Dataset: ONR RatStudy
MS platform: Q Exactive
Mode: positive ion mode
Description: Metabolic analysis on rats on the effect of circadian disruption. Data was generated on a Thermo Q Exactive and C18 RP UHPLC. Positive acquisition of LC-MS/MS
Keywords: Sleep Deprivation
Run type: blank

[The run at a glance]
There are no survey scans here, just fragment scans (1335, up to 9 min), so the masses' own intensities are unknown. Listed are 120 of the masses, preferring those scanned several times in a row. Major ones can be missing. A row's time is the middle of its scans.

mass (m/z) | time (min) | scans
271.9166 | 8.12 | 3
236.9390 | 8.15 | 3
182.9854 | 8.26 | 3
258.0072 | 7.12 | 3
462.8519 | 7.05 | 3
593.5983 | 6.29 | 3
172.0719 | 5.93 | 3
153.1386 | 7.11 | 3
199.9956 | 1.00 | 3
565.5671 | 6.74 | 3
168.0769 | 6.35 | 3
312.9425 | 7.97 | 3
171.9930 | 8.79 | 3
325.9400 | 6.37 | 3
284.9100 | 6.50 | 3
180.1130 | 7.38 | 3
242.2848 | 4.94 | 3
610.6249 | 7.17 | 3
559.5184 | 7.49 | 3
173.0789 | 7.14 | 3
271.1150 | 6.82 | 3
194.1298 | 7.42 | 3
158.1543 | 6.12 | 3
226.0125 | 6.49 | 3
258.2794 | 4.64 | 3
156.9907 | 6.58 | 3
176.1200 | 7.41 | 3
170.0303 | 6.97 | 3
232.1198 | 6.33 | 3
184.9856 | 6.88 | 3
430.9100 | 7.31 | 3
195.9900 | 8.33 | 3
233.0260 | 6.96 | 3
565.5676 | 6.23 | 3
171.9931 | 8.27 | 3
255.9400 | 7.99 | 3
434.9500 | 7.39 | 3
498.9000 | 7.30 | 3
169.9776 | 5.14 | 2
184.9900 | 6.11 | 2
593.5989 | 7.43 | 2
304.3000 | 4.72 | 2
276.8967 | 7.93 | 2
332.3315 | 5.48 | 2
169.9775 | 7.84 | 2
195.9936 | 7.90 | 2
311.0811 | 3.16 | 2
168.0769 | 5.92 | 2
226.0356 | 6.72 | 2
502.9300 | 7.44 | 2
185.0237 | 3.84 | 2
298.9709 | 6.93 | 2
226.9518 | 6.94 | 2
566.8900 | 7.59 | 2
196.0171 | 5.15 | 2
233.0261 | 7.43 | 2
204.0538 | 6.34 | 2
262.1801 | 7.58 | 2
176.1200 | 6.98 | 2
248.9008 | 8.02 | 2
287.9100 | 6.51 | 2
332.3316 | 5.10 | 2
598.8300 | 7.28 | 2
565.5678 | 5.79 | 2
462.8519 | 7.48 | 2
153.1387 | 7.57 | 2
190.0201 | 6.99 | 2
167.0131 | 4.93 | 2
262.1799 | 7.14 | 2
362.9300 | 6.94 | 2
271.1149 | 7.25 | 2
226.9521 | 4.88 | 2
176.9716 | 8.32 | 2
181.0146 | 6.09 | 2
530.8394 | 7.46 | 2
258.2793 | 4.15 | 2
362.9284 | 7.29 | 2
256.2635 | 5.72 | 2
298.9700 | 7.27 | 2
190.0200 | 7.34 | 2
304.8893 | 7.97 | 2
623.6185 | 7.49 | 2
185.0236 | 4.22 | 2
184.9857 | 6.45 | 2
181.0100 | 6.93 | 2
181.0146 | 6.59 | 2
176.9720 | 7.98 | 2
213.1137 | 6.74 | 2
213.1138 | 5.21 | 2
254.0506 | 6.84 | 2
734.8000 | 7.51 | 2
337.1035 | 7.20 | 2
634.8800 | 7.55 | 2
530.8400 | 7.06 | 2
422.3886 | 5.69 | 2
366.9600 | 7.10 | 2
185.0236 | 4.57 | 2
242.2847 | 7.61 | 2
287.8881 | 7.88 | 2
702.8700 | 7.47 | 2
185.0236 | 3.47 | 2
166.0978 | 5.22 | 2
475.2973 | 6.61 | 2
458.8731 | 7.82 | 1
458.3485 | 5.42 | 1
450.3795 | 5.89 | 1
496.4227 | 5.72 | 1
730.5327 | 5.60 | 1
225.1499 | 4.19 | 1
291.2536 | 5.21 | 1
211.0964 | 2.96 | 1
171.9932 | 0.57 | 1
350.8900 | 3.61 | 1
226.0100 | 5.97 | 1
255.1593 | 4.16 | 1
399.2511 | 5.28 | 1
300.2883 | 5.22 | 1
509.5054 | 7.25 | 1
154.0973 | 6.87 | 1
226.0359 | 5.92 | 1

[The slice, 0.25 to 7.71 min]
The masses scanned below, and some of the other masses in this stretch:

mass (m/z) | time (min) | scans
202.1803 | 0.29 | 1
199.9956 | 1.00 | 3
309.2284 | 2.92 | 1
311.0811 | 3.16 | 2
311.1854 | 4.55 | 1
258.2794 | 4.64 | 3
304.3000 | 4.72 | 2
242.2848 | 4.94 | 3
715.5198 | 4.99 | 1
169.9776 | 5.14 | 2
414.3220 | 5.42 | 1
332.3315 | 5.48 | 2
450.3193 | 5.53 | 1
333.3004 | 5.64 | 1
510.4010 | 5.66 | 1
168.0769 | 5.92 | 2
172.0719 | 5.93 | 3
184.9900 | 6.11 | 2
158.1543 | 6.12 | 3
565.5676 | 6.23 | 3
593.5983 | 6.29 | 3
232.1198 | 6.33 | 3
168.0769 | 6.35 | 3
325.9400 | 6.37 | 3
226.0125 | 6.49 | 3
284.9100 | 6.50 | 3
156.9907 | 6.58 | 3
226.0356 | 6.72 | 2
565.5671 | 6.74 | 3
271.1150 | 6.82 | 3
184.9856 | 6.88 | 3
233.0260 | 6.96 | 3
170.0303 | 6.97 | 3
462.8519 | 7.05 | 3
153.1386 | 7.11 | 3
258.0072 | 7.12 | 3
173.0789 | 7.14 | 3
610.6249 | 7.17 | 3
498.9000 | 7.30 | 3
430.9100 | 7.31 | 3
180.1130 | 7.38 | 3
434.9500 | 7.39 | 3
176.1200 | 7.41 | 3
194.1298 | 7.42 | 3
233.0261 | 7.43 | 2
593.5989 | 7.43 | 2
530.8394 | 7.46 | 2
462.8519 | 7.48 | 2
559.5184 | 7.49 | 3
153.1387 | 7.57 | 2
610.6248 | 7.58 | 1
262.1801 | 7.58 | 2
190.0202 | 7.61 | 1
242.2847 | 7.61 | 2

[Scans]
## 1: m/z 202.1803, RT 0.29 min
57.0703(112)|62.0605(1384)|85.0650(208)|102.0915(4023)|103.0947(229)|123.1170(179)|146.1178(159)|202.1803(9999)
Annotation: Peaks explained: 102.0915 C5H12NO+, 85.0650 C5H9O+, 62.0605 C2H8NO+. [M+H]+, C11H23NO2, CC1(C)CC(O)CC(C)(C)N1CCO, 4-Hydroxy-1-(2-hydroxyethyl)-2,2,6,6-tetramethylpiperidine [level 2]

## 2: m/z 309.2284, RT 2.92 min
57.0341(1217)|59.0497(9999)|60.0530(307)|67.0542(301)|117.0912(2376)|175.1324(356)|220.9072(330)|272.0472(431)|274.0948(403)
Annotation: Likely formula C15H32O6 ([M+H]+, ion C15H33O6+). Class: Organooxygen compounds.
Chance of each structure for C15H32O6 [M+H]+: PPG (5), CC(O)COC(C)COC(C)COC(C)COC(C)CO, p=28%; CC(O)COCC(C)OC(C)COCC(C)OC(C)CO, p=8%; CC(O)COC(C)COCC(C)OCC(C)OCC(C)O, p=4%; OCCCOCCCOCCCOCCCOCCCO, p=3%; not listed, p=57%

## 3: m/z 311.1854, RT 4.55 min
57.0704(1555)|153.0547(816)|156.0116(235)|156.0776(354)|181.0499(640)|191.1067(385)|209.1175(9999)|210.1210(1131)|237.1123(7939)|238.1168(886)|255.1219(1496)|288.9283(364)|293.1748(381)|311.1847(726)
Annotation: Fragment formulas: 237.1123 C13H17O4+, 209.1175 C12H17O3+, 57.0704 C4H9+. Ion formula probably C17H27O5+.

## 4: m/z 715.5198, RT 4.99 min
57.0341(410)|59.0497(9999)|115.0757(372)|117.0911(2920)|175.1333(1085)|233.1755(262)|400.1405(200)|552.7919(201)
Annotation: Fragment formulas: 117.0911 C6H13O2+, 59.0497 C3H7O+. C36H74O13, seen as [M+H]+; assigned to PPG (12), CC(O)COC(C)COC(C)COC(C)COC(C)COC(C)COC(C)COC(C)COC(C)COC(C)COC(C)COC(C)CO. Class: Organooxygen compounds.
Chance of each structure for C36H74O13 [M+H]+: PPG (12), CC(O)COC(C)COC(C)COC(C)COC(C)COC(C)COC(C)COC(C)COC(C)COC(C)COC(C)COC(C)CO, p=96%; not listed, p=4%

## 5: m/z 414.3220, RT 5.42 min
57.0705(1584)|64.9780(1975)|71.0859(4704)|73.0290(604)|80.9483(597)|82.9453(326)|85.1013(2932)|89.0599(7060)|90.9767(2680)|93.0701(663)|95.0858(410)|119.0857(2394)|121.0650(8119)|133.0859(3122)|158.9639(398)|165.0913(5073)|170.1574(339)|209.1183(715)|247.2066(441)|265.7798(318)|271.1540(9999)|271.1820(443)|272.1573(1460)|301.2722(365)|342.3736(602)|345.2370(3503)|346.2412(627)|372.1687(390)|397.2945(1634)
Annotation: Ion formula C23H44NO5+; adduct and structure open.

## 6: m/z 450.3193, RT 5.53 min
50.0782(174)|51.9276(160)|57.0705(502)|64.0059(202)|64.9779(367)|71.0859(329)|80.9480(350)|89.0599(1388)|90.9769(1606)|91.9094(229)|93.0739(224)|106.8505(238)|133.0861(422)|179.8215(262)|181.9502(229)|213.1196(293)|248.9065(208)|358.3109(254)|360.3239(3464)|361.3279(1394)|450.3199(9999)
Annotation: Ion formula C24H45NNaO5+; adduct and structure open. Another ion of the same compound would help confirm this.

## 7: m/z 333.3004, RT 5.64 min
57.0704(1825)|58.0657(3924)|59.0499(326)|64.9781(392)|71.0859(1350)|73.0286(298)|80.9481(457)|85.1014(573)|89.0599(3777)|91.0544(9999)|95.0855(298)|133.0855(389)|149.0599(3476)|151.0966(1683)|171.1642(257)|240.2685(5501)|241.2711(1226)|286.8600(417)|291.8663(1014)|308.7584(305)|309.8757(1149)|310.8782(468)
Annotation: Likely formula C19H40O4 ([M+H]+, ion C19H41O4+). Class: Organooxygen compounds.
Chance of each structure for C19H40O4 [M+H]+: 2-[2-(2-tridecoxyethoxy)ethoxy]ethanol, CCCCCCCCCCCCCOCCOCCOCCO, p=50%; 2-[2-[2-(11-methyldodecoxy)ethoxy]ethoxy]ethanol, CC(C)CCCCCCCCCCOCCOCCOCCO, p=5%; not listed, p=45%

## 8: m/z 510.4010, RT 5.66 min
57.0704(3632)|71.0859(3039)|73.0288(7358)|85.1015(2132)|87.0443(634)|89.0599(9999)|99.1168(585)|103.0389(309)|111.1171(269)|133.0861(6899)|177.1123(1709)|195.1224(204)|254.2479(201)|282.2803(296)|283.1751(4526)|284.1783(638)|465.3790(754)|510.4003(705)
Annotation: Likely formula C26H52O8 ([M+NH4]+, ion C26H56NO8+). Class: Carboxylic acids and derivatives.
Chance of each structure for C26H52O8 [M+NH4]+: CCCCCCCCCCCCCOCCOCCOCCOCCOCCOCCOC=O (in silico), p=5%; CCCCCCCCCCCCCC(=O)OCCOCCOCCOCCOCCOCCO, p=5%; not listed, p=90%

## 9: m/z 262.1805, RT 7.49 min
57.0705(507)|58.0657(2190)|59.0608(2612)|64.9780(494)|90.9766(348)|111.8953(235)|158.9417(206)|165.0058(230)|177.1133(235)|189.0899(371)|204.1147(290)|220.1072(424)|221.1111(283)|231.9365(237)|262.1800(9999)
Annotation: Ion formula C16H24NO2+; adduct and structure open. A better scan would help confirm this.

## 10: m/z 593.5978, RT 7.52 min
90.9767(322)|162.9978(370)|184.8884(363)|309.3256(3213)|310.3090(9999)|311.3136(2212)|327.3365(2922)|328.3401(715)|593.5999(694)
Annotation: [M+H]+ of C38H76N2O2; a weak lead is CCCCCCCCCCCCCCCCCC(=O)NCCNC(=O)CCCCCCCCCCCCCCCCC or something close to it. A better scan would help confirm this.

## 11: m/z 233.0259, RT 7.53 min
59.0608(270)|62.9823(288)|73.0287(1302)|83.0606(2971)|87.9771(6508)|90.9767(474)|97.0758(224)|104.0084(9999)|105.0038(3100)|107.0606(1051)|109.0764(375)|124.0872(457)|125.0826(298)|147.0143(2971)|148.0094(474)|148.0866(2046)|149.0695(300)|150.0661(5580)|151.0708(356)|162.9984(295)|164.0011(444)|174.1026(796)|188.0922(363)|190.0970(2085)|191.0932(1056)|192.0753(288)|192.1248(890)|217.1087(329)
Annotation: Fragments with one fitting formula: 73.0287 C3H5O2+.

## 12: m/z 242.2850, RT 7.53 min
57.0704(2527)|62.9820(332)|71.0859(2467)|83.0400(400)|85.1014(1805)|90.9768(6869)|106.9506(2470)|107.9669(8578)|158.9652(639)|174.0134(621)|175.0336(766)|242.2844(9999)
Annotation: Ion formula C16H36N+; adduct and structure open.

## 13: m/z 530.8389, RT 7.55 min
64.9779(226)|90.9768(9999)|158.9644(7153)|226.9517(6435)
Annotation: Reads as salt cluster ion (C5H9O12Cl2Na7K+).

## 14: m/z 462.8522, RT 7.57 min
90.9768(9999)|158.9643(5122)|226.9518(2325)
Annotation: Reads as salt cluster ion (C4H8O10Cl2Na6K+).

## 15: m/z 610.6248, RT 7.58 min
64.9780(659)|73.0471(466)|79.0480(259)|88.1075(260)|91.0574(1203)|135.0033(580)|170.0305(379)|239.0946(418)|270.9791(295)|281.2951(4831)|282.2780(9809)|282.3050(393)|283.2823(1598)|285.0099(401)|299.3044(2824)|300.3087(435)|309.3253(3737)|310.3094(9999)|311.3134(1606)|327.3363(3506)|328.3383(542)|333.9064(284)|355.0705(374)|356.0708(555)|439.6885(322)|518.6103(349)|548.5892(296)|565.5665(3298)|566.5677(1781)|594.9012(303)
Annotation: Mass differences fit C2H7N to 565.5665. Tentative formulas, best first: C38H80N3O2+, score 0.42.

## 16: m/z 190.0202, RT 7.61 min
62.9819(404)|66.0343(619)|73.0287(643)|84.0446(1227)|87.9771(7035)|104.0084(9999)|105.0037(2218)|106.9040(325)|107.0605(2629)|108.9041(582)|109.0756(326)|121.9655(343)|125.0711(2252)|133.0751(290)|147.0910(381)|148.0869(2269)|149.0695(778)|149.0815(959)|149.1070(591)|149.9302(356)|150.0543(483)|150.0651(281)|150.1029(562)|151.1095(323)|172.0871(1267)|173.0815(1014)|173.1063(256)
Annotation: No annotation.

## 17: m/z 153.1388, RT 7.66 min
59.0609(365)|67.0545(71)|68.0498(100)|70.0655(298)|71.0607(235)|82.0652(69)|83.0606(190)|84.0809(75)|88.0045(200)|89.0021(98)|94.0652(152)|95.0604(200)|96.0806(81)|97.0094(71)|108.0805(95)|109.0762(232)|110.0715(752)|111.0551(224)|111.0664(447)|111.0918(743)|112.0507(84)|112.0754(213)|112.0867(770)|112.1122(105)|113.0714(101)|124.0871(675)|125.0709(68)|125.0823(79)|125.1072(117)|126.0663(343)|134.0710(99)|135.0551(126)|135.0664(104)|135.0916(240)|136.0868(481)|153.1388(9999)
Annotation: Mass differences fit C2H4 to 125.1072, C3H6 to 111.0918, C2H7N to 108.0805, C3H9N to 94.0652. Ion formula C9H17N2+; adduct and structure open. A better scan would help confirm this.

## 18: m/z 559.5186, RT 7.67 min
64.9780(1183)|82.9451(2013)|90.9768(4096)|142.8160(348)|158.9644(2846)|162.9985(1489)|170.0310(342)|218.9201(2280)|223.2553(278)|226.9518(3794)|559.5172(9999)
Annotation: Reads as inorganic or metal-containing ion.

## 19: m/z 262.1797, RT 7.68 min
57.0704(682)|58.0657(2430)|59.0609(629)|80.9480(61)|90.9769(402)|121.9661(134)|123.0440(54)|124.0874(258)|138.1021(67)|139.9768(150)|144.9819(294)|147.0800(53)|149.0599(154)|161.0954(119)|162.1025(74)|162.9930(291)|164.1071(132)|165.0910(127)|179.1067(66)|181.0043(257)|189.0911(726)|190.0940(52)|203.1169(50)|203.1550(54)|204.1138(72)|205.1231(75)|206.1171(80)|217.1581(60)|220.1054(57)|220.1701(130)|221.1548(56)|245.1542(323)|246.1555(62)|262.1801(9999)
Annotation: Ion formula C16H24NO2+; adduct and structure open.

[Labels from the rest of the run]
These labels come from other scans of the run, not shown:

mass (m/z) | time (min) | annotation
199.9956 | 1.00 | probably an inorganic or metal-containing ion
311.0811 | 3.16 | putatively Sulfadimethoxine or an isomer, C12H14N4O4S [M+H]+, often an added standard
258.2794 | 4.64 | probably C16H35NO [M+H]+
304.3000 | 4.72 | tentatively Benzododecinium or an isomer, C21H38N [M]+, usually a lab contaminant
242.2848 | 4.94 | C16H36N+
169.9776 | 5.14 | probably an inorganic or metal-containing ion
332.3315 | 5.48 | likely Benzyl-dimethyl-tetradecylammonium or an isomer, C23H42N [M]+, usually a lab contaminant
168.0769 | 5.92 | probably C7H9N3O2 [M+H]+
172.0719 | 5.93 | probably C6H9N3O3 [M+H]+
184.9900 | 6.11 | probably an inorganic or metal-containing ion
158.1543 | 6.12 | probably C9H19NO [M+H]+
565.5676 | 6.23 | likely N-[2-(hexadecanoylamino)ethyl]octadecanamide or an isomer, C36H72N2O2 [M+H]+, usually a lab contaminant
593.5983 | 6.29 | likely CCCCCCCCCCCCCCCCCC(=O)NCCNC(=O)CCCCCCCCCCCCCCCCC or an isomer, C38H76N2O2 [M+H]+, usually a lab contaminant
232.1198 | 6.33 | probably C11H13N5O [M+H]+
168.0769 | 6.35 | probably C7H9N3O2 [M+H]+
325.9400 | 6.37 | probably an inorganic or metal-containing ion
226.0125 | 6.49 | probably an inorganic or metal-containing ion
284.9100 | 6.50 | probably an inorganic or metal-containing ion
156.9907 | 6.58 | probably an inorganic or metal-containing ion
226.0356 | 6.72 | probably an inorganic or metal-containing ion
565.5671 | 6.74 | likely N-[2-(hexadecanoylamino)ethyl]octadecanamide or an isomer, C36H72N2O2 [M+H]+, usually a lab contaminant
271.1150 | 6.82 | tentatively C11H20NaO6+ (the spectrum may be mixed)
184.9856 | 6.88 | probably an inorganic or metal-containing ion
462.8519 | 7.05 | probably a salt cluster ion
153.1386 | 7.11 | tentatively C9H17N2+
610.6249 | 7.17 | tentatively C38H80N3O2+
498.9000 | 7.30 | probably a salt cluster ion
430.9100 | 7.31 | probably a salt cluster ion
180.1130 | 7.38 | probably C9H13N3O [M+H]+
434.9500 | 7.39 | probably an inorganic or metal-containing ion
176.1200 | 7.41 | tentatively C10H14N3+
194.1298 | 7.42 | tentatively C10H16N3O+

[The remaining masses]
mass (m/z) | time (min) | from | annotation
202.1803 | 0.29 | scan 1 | putatively 4-Hydroxy-1-(2-hydroxyethyl)-2,2,6,6-tetramethylpiperidine, C11H23NO2 [M+H]+, usually a lab contaminant
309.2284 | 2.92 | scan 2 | probably C15H32O6 [M+H]+
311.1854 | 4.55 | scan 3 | tentatively C17H27O5+
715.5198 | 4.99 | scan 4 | PPG (12), C36H74O13 [M+H]+, usually a lab contaminant
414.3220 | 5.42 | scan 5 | C23H44NO5+
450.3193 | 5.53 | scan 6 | probably C24H45NNaO5+
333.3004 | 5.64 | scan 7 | probably C19H40O4 [M+H]+
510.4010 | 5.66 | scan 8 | probably C26H52O8 [M+NH4]+, in a PEG-type series, so probably a contaminant
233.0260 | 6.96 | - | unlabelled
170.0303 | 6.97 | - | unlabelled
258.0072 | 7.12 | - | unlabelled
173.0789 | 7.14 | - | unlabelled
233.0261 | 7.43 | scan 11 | unlabelled
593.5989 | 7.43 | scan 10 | tentatively CCCCCCCCCCCCCCCCCC(=O)NCCNC(=O)CCCCCCCCCCCCCCCCC or an isomer, C38H76N2O2 [M+H]+, usually a lab contaminant
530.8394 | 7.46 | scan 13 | probably a salt cluster ion
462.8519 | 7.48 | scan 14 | probably a salt cluster ion
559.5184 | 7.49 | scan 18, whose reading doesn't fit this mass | unlabelled
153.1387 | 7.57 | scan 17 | probably C9H17N2+
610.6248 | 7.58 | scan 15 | unlabelled
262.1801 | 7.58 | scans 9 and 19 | probably C16H24NO2+
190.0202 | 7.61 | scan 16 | unlabelled
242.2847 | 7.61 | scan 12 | probably C16H36N+